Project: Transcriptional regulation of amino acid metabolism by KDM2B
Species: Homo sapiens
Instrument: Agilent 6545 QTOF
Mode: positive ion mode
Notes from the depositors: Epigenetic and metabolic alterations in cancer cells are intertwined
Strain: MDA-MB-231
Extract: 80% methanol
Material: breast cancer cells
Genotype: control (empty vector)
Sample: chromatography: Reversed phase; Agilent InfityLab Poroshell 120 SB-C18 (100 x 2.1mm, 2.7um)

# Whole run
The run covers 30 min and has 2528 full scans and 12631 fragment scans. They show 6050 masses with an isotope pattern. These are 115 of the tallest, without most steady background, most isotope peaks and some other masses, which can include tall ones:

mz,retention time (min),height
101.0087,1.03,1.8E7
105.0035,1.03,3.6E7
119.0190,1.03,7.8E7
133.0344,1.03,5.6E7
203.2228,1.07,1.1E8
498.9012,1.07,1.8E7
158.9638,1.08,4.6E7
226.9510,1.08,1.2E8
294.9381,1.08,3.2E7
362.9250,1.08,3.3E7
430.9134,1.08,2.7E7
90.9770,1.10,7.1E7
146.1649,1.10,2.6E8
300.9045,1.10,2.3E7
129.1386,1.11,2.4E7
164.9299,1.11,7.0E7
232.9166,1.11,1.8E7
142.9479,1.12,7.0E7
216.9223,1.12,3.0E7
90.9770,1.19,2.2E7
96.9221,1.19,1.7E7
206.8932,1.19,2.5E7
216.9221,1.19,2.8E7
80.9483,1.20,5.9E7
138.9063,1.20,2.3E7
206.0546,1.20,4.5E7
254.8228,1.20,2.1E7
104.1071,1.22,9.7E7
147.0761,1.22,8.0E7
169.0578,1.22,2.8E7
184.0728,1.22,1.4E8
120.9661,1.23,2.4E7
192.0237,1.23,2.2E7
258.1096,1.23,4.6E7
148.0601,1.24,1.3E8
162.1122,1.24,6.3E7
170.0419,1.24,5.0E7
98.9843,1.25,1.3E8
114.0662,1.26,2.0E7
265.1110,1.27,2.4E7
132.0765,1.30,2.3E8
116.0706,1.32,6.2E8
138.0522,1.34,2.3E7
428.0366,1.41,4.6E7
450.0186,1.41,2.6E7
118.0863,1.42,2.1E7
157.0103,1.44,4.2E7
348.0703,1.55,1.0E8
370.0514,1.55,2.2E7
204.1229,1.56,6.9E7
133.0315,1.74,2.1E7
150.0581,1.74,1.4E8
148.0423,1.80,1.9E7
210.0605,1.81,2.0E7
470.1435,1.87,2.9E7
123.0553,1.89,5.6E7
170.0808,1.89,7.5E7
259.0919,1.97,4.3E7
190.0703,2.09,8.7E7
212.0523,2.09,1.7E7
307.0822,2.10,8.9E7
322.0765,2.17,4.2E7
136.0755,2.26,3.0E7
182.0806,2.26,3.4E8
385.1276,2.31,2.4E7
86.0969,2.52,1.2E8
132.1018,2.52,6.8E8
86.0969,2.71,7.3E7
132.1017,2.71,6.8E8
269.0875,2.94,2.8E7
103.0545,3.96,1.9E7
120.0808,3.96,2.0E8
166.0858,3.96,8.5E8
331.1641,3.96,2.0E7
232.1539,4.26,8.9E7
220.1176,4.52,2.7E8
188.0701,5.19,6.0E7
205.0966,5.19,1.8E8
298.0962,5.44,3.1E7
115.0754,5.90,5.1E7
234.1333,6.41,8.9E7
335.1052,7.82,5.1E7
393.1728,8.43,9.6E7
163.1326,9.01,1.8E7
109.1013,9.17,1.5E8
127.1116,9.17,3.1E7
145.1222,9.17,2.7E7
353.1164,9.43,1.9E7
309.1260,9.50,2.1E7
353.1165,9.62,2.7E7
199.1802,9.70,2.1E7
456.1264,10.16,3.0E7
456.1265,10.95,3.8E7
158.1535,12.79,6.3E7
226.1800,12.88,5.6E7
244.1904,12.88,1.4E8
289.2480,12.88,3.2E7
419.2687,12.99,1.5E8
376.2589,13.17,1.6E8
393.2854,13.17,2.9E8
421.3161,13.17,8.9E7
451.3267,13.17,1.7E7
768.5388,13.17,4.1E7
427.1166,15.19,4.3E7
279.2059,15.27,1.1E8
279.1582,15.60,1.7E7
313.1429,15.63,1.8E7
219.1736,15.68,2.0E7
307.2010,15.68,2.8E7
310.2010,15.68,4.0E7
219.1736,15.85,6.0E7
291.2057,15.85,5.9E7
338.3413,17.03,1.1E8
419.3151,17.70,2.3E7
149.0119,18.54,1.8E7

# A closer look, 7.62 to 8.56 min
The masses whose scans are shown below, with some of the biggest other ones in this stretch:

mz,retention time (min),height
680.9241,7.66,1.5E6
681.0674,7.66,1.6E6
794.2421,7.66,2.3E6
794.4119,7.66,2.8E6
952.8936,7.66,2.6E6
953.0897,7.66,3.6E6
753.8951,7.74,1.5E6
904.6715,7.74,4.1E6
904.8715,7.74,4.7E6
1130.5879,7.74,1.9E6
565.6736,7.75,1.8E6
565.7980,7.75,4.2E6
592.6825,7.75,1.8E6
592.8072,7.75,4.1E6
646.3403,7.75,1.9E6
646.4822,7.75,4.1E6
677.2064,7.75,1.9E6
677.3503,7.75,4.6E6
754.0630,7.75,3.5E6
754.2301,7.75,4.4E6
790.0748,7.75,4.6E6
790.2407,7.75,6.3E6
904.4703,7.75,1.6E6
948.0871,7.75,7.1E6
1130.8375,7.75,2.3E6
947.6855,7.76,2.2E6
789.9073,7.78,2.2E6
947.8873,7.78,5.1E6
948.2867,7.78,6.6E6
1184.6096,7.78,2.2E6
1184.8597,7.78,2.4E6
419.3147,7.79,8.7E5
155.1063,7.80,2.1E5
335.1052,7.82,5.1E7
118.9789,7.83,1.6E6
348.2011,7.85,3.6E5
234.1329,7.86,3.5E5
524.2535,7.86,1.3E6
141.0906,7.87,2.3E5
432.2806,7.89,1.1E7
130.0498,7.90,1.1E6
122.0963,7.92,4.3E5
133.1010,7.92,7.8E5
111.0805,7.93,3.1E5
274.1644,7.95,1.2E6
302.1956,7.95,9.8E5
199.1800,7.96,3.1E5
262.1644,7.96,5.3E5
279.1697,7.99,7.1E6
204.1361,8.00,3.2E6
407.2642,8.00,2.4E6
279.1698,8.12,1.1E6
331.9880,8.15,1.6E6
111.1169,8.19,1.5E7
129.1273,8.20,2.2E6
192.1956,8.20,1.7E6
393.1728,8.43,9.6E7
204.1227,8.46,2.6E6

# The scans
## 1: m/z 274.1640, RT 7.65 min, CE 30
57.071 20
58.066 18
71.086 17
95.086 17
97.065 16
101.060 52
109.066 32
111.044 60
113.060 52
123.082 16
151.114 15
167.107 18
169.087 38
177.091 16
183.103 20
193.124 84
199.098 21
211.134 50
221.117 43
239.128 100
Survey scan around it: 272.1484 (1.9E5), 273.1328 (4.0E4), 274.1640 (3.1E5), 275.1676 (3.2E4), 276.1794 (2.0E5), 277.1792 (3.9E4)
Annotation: C13H24NO5+; most likely C13H20O5 as [M+NH4]+. No structure assigned.
Peaks: m/z 57.071 C4H9+; m/z 71.086 C5H11+; m/z 95.086 C7H11+; m/z 97.065 C6H9O+; m/z 101.060 C5H9O2+; m/z 109.066 C7H9O+; m/z 111.044 C6H7O2+; m/z 113.060 C6H9O2+; m/z 123.082 C8H11O+; m/z 167.107 C10H15O2+; m/z 169.087 C9H13O3+; m/z 177.091 C11H13O2+; m/z 183.103 C10H15O3+; m/z 193.124 C12H17O2+; m/z 211.134 C12H19O3+; m/z 221.117 C13H17O3+; m/z 239.128 C13H19O4+

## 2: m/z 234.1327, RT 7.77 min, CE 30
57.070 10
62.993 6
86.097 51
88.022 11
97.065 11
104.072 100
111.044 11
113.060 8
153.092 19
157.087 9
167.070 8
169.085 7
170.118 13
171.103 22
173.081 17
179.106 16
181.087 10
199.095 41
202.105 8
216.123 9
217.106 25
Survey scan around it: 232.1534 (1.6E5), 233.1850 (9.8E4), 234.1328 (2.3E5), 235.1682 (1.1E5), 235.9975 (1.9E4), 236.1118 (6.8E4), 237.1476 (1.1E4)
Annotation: The ion is C10H20NO5+.
Peaks: m/z 57.070 C4H9+; m/z 97.065 C6H9O+; m/z 111.044 C6H7O2+; m/z 113.060 C6H9O2+; m/z 153.092 C9H13O2+; m/z 157.087 C8H13O3+; m/z 167.070 C9H11O3+; m/z 170.118 C9H16NO2+; m/z 171.103 C9H15O3+; m/z 173.081 C8H13O4+; m/z 181.087 C10H13O3+; m/z 216.123 C10H18NO4+

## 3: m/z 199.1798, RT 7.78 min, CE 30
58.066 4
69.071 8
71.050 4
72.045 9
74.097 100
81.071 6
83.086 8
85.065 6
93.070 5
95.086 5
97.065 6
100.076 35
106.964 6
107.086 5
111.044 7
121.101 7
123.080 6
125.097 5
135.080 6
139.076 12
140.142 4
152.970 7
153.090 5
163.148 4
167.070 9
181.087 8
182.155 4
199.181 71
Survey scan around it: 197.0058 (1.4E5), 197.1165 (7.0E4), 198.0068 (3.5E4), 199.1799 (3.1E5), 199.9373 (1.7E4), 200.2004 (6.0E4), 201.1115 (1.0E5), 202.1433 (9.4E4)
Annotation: C11H23N2O+; most likely C11H22N2O as [M+H]+. No structure assigned. Class: Organic carbonic acids and derivatives.
Chance of each structure for C11H22N2O [M+H]+: 0.16 3-cyclohexyl-1,1-diethylurea, CCN(CC)C(=O)NC1CCCCC1; 0.84 not listed
Peaks: m/z 69.071 C5H9+; m/z 71.050 C4H7O+; m/z 72.045 C3H6NO+; m/z 74.097 C4H12N+; m/z 81.071 C6H9+; m/z 83.086 C6H11+; m/z 85.065 C5H9O+; m/z 93.070 C7H9+; m/z 95.086 C7H11+; m/z 97.065 C6H9O+; m/z 100.076 C5H10NO+; m/z 107.086 C8H11+; m/z 121.101 C9H13+; m/z 125.097 C8H13O+; m/z 182.155 C11H20NO+; m/z 199.181 precursor

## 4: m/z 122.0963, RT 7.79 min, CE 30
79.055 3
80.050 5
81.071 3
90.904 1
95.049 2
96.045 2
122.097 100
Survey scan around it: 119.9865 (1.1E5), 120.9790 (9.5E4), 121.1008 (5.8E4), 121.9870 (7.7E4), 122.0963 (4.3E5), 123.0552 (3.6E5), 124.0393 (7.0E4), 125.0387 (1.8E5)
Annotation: The ion is C8H12N+.
Peaks: m/z 79.055 C6H7+; m/z 80.050 C5H6N+; m/z 81.071 C6H9+; m/z 122.097 precursor

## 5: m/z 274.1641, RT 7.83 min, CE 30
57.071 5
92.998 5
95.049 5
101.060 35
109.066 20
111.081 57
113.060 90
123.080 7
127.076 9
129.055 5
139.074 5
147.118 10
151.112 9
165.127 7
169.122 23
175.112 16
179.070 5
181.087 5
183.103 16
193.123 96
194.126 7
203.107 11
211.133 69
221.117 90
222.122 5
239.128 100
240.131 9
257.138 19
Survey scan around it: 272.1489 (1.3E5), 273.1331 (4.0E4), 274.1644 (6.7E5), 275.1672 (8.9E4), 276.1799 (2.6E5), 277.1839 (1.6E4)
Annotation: C13H24NO5+; most likely C13H20O5 as [M+NH4]+. No structure assigned.
Chance of each structure for C13H20O5 [M+NH4]+: 0.37 CC1CC(C)(C2OC(=O)C(C)C(O)C2C)OC1=O; 0.08 CC(=O)C1(C)CC2(O)CC(C)(C(C)=O)OC2(C)O1; 0.55 not listed
Peaks: m/z 57.071 C4H9+; m/z 95.049 C6H7O+; m/z 101.060 C5H9O2+; m/z 109.066 C7H9O+; m/z 111.081 C7H11O+; m/z 113.060 C6H9O2+; m/z 123.080 C8H11O+; m/z 127.076 C7H11O2+; m/z 129.055 C6H9O3+; m/z 147.118 C11H15+; m/z 151.112 C10H15O+; m/z 165.127 C11H17O+; m/z 175.112 C12H15O+; m/z 181.087 C10H13O3+; m/z 183.103 C10H15O3+; m/z 193.123 C12H17O2+; m/z 203.107 C13H15O2+; m/z 211.133 C12H19O3+; m/z 239.128 C13H19O4+

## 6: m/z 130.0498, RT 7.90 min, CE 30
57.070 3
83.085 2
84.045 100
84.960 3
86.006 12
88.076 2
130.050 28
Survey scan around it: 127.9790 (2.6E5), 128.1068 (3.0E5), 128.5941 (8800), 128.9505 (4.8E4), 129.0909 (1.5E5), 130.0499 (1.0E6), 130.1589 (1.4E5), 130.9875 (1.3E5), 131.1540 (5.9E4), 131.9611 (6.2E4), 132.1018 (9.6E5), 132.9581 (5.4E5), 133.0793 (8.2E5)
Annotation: The ion is C5H8NO3+. Class: Carboxylic acids and derivatives. Possibly formed in the source.
Peaks: m/z 84.045 C4H6NO+; m/z 130.050 precursor

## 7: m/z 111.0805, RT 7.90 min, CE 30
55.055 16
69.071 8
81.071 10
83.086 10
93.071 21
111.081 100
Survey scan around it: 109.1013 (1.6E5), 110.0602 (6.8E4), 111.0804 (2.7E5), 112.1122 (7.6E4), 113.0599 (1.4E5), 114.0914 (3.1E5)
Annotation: The ion is C7H11O+.
Chance of each structure for C7H10O [M+H]+: 0.04 4-methylidenehex-5-enal, C=CC(=C)CCC=O; 0.04 2-methyl-3-methylidenecyclopentan-1-one, C=C1CCC(=O)C1C; 0.03 2,3,4-trimethylcyclobut-2-en-1-one, CC1=C(C)C(C)C1=O; 0.89 not listed
Peaks: m/z 55.055 C4H7+; m/z 69.071 C5H9+; m/z 81.071 C6H9+; m/z 83.086 C6H11+; m/z 93.071 C7H9+; m/z 111.081 precursor

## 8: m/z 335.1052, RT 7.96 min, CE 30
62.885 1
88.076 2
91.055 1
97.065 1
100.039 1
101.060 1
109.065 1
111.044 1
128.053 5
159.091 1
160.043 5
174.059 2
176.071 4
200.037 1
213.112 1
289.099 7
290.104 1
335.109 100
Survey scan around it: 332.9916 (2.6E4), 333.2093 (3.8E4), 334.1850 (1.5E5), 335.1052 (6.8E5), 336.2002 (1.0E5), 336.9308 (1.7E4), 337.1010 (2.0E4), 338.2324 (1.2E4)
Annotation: The ion is C16H19N2O4S+. Class: Peptidomimetics.
Peaks: m/z 88.076 C4H10NO+; m/z 91.055 C7H7+; m/z 97.065 C6H9O+; m/z 100.039 C4H6NO2+; m/z 101.060 C5H9O2+; m/z 109.065 C7H9O+; m/z 111.044 C6H7O2+; m/z 128.053 C6H10NS+; m/z 160.043 C6H10NO2S+; m/z 174.059 C7H12NO2S+; m/z 176.071 C10H10NO2+; m/z 335.109 precursor

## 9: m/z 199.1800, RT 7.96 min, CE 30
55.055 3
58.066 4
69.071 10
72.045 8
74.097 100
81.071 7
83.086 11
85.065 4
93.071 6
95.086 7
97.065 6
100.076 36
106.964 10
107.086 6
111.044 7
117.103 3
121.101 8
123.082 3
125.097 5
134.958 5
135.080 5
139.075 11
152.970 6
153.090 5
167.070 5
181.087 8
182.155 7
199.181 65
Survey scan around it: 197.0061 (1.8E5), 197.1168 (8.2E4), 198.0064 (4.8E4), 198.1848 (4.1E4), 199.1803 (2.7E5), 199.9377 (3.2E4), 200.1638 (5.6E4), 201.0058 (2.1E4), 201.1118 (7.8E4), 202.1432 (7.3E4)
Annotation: C11H23N2O+; most likely C11H22N2O as [M+H]+. No structure assigned. Class: Organic carbonic acids and derivatives.
Chance of each structure for C11H22N2O [M+H]+: 0.42 3-cyclohexyl-1,1-diethylurea, CCN(CC)C(=O)NC1CCCCC1; 0.06 3-(cyclopentylmethyl)-1,1-diethylurea, CCN(CC)C(=O)NCC1CCCC1; 0.52 not listed
Peaks: m/z 69.071 C5H9+; m/z 72.045 C3H6NO+; m/z 74.097 C4H12N+; m/z 81.071 C6H9+; m/z 83.086 C6H11+; m/z 85.065 C5H9O+; m/z 93.071 C7H9+; m/z 95.086 C7H11+; m/z 97.065 C6H9O+; m/z 100.076 C5H10NO+; m/z 107.086 C8H11+; m/z 121.101 C9H13+; m/z 125.097 C8H13O+; m/z 182.155 C11H20NO+; m/z 199.181 precursor

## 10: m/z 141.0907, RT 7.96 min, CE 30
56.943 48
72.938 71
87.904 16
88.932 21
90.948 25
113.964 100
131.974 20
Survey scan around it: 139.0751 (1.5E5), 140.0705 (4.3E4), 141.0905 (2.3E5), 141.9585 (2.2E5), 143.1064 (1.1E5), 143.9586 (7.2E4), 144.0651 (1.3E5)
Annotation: C8H13O2+; most likely C8H12O2 as [M+H]+. No structure assigned. Some main peaks are unassigned, so the spectrum may be mixed.

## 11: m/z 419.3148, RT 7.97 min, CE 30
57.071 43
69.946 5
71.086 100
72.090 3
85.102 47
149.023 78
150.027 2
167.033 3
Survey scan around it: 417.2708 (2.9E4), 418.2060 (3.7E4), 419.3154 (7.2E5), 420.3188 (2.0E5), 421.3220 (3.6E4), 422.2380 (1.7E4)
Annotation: Small ions: 85.102 C6H13+, 71.086 C5H11+.

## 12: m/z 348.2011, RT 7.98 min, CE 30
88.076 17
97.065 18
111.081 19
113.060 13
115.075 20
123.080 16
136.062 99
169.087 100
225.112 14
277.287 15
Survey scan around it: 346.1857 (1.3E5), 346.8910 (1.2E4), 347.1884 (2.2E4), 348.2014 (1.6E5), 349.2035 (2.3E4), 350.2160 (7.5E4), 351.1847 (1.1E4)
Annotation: Best ion formula, uncertain: C16H30NO7+. This spectrum alone may not be enough to confirm it.
Peaks: m/z 97.065 C6H9O+; m/z 111.081 C7H11O+; m/z 113.060 C6H9O2+; m/z 115.075 C6H11O2+; m/z 123.080 C8H11O+; m/z 169.087 C9H13O3+

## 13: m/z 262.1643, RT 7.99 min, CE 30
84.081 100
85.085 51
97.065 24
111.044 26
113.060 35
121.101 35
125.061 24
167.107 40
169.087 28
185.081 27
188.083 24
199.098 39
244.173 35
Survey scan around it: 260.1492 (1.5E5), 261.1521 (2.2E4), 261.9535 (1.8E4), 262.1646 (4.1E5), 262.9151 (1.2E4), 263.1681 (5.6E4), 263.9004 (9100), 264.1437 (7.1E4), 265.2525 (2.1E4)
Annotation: Best ion formula, uncertain: C12H24NO5+.
Peaks: m/z 84.081 C5H10N+; m/z 97.065 C6H9O+; m/z 111.044 C6H7O2+; m/z 113.060 C6H9O2+; m/z 121.101 C9H13+; m/z 125.061 C7H9O2+; m/z 167.107 C10H15O2+; m/z 169.087 C9H13O3+; m/z 185.081 C9H13O4+

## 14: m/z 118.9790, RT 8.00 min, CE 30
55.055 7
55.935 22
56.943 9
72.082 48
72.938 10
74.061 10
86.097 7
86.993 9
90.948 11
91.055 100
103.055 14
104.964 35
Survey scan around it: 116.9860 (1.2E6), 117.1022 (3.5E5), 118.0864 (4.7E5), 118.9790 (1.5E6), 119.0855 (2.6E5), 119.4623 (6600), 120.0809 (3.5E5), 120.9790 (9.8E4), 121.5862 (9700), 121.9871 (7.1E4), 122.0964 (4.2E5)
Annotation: Likely inorganic or metal-containing ion. This scan alone may not settle the call.

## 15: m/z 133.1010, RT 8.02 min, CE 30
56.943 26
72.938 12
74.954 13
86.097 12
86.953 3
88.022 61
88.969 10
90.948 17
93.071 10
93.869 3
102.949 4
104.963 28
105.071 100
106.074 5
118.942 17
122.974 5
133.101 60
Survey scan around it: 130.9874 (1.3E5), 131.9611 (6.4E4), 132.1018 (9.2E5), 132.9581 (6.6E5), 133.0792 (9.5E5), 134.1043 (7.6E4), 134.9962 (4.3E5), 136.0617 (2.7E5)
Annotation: Losses from the precursor: C2H4 to 105.071. Small ions: 105.071 C8H9+, 93.071 C7H9+.

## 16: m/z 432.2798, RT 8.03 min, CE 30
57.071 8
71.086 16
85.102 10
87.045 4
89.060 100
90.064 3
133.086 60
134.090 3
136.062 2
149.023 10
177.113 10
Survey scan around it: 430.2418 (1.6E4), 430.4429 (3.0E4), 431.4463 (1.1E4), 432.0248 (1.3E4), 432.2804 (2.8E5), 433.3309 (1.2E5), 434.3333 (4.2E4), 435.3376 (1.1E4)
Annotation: Likely Nonaethylene glycol, OCCOCCOCCOCCOCCOCCOCCOCCOCCO (C18H38O10, [M+NH4]+). Class: Organooxygen compounds.
Chance of each structure for C18H38O10 [M+NH4]+: 0.84 Nonaethylene glycol, OCCOCCOCCOCCOCCOCCOCCOCCOCCO; 0.16 not listed
Peaks: m/z 57.071 C4H9+; m/z 71.086 C5H11+; m/z 85.102 C6H13+; m/z 89.060 C4H9O2+ from *CCOCCO; m/z 133.086 C6H13O3+ from *CCOCCOCCO; m/z 177.113 C8H17O4+ from *CCOCCOCCOCCO

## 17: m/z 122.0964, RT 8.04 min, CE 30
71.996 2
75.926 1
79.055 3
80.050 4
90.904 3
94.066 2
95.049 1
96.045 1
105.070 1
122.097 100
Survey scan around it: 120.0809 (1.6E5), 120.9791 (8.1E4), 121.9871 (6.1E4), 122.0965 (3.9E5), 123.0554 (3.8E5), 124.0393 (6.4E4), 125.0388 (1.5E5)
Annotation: The ion is C8H12N+.
Chance of each structure for C8H11N [M+H]+: 0.42 2,4,6-Trimethylpyridine, Cc1cc(C)nc(C)c1; 0.58 not listed
Peaks: m/z 79.055 C6H7+; m/z 80.050 C5H6N+; m/z 94.066 C6H8N+; m/z 105.070 C8H9+; m/z 122.097 precursor

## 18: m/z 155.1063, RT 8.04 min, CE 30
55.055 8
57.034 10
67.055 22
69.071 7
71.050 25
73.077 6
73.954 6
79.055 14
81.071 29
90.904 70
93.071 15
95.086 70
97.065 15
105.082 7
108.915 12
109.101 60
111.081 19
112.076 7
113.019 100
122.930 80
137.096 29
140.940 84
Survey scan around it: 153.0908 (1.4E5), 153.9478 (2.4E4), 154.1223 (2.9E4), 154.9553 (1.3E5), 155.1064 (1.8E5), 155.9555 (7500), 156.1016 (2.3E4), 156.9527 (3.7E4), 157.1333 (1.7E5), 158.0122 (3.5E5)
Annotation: C9H15O2+; most likely C9H14O2 as [M+H]+. No structure assigned.

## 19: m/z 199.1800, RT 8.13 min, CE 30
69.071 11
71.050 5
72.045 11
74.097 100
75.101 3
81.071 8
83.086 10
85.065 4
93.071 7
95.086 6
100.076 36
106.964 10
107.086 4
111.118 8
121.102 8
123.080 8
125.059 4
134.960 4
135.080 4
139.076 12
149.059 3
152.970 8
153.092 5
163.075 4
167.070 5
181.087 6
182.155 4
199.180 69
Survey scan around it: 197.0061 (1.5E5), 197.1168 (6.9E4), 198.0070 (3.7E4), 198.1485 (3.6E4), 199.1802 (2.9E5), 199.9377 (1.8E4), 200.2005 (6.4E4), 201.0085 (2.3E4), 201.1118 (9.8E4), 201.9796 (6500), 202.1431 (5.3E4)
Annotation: C11H23N2O+; most likely C11H22N2O as [M+H]+. No structure assigned.
Chance of each structure for C11H22N2O [M+H]+: 0.42 3-cyclohexyl-1,1-diethylurea, CCN(CC)C(=O)NC1CCCCC1; 0.06 3-(cyclopentylmethyl)-1,1-diethylurea, CCN(CC)C(=O)NCC1CCCC1; 0.52 not listed
Peaks: m/z 69.071 C5H9+; m/z 71.050 C4H7O+; m/z 72.045 C3H6NO+; m/z 74.097 C4H12N+; m/z 81.071 C6H9+; m/z 83.086 C6H11+; m/z 93.071 C7H9+; m/z 95.086 C7H11+; m/z 100.076 C5H10NO+; m/z 107.086 C8H11+; m/z 111.118 C8H15+; m/z 121.102 C9H13+; m/z 199.180 precursor

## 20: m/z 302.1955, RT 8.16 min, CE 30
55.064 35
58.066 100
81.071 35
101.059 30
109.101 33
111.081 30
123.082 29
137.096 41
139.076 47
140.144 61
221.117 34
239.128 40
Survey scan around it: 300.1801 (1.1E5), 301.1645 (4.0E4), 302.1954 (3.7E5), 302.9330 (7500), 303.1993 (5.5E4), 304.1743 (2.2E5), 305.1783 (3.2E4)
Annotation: The ion is C15H28NO5+.
Peaks: m/z 58.066 C3H8N+; m/z 81.071 C6H9+; m/z 101.059 C5H9O2+; m/z 109.101 C8H13+; m/z 111.081 C7H11O+; m/z 123.082 C8H11O+; m/z 137.096 C9H13O+; m/z 139.076 C8H11O2+; m/z 140.144 C9H18N+; m/z 221.117 C13H17O3+; m/z 239.128 C13H19O4+

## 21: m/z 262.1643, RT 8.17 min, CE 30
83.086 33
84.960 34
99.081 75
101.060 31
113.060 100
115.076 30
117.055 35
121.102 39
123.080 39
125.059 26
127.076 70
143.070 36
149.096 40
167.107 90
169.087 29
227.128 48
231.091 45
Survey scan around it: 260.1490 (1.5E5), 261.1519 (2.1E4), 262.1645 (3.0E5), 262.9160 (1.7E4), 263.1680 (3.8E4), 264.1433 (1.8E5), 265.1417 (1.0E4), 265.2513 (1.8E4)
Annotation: The ion is C12H24NO5+.
Peaks: m/z 83.086 C6H11+; m/z 99.081 C6H11O+; m/z 101.060 C5H9O2+; m/z 113.060 C6H9O2+; m/z 115.076 C6H11O2+; m/z 117.055 C5H9O3+; m/z 121.102 C9H13+; m/z 123.080 C8H11O+; m/z 125.059 C7H9O2+; m/z 127.076 C7H11O2+; m/z 143.070 C7H11O3+; m/z 149.096 C10H13O+; m/z 167.107 C10H15O2+; m/z 169.087 C9H13O3+; m/z 227.128 C12H19O4+

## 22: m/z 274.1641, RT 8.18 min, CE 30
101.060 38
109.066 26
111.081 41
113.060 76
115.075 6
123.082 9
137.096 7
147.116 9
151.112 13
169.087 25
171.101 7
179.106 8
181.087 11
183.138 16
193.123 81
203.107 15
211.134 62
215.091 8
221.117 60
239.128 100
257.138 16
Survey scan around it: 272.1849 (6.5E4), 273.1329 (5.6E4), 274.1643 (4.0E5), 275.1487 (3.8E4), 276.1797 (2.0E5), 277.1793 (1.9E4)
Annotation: The ion is C13H24NO5+.
Peaks: m/z 101.060 C5H9O2+; m/z 109.066 C7H9O+; m/z 111.081 C7H11O+; m/z 113.060 C6H9O2+; m/z 115.075 C6H11O2+; m/z 123.082 C8H11O+; m/z 137.096 C9H13O+; m/z 151.112 C10H15O+; m/z 169.087 C9H13O3+; m/z 181.087 C10H13O3+; m/z 183.138 C11H19O2+; m/z 193.123 C12H17O2+; m/z 203.107 C13H15O2+; m/z 211.134 C12H19O3+; m/z 221.117 C13H17O3+; m/z 239.128 C13H19O4+

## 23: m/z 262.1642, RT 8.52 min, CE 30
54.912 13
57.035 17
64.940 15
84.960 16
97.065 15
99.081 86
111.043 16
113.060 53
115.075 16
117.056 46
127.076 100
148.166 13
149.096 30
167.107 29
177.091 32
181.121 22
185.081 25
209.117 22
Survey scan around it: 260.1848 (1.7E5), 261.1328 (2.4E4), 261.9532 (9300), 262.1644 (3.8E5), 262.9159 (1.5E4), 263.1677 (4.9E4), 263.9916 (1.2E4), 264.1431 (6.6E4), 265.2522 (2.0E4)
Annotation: C12H24NO5+; most likely C12H20O5 as [M+NH4]+. No structure assigned.
Peaks: m/z 57.035 C3H5O+; m/z 97.065 C6H9O+; m/z 99.081 C6H11O+; m/z 113.060 C6H9O2+; m/z 115.075 C6H11O2+; m/z 117.056 C5H9O3+; m/z 127.076 C7H11O2+; m/z 149.096 C10H13O+; m/z 167.107 C10H15O2+; m/z 177.091 C11H13O2+; m/z 185.081 C9H13O4+; m/z 209.117 C12H17O3+

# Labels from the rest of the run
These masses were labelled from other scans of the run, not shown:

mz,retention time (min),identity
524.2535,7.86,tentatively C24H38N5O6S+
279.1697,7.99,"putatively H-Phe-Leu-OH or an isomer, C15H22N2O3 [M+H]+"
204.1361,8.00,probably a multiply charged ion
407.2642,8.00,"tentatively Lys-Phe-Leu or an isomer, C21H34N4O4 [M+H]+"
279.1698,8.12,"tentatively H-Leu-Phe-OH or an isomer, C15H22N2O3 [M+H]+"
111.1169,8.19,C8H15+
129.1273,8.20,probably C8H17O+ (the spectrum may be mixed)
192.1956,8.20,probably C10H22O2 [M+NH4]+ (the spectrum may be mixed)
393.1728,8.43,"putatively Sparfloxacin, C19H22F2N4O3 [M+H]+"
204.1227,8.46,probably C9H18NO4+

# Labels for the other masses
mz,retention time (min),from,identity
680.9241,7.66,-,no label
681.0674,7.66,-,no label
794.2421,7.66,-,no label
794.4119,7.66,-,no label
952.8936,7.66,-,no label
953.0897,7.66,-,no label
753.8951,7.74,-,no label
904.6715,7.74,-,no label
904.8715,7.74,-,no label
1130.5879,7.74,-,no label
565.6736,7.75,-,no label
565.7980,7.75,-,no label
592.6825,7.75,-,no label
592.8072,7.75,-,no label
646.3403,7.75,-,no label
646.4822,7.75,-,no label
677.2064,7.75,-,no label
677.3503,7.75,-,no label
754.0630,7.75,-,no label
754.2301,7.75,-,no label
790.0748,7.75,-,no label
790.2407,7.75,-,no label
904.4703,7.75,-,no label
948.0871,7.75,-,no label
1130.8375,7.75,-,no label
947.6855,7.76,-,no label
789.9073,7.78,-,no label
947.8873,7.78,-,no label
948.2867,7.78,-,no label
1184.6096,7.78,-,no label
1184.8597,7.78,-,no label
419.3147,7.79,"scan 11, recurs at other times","no label (perhaps background, or a peak's tail)"
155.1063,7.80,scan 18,probably C9H14O2 [M+H]+
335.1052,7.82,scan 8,C16H19N2O4S+
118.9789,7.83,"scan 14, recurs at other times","probably an inorganic or metal-containing ion (perhaps background, or a peak's tail)"
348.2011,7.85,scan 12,tentatively C16H30NO7+
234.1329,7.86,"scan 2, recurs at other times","C10H20NO5+ (perhaps background, or a peak's tail)"
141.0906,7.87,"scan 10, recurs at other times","probably C8H12O2 [M+H]+ (the spectrum may be mixed) (perhaps background, or a peak's tail)"
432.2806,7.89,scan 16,"likely Nonaethylene glycol, C18H38O10 [M+NH4]+, usually a lab contaminant"
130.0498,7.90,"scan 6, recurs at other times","C5H8NO3+ (perhaps background, or a peak's tail)"
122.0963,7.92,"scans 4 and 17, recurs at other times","C8H12N+ (perhaps background, or a peak's tail)"
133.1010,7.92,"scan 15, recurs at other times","no label (perhaps background, or a peak's tail)"
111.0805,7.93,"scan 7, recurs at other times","C7H11O+ (perhaps background, or a peak's tail)"
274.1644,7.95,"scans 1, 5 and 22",probably C13H20O5 [M+NH4]+
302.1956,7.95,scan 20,C15H28NO5+
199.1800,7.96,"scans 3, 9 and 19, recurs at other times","probably C11H22N2O [M+H]+ (perhaps background, or a peak's tail)"
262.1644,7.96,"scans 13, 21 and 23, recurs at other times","probably C12H20O5 [M+NH4]+ (perhaps background, or a peak's tail)"
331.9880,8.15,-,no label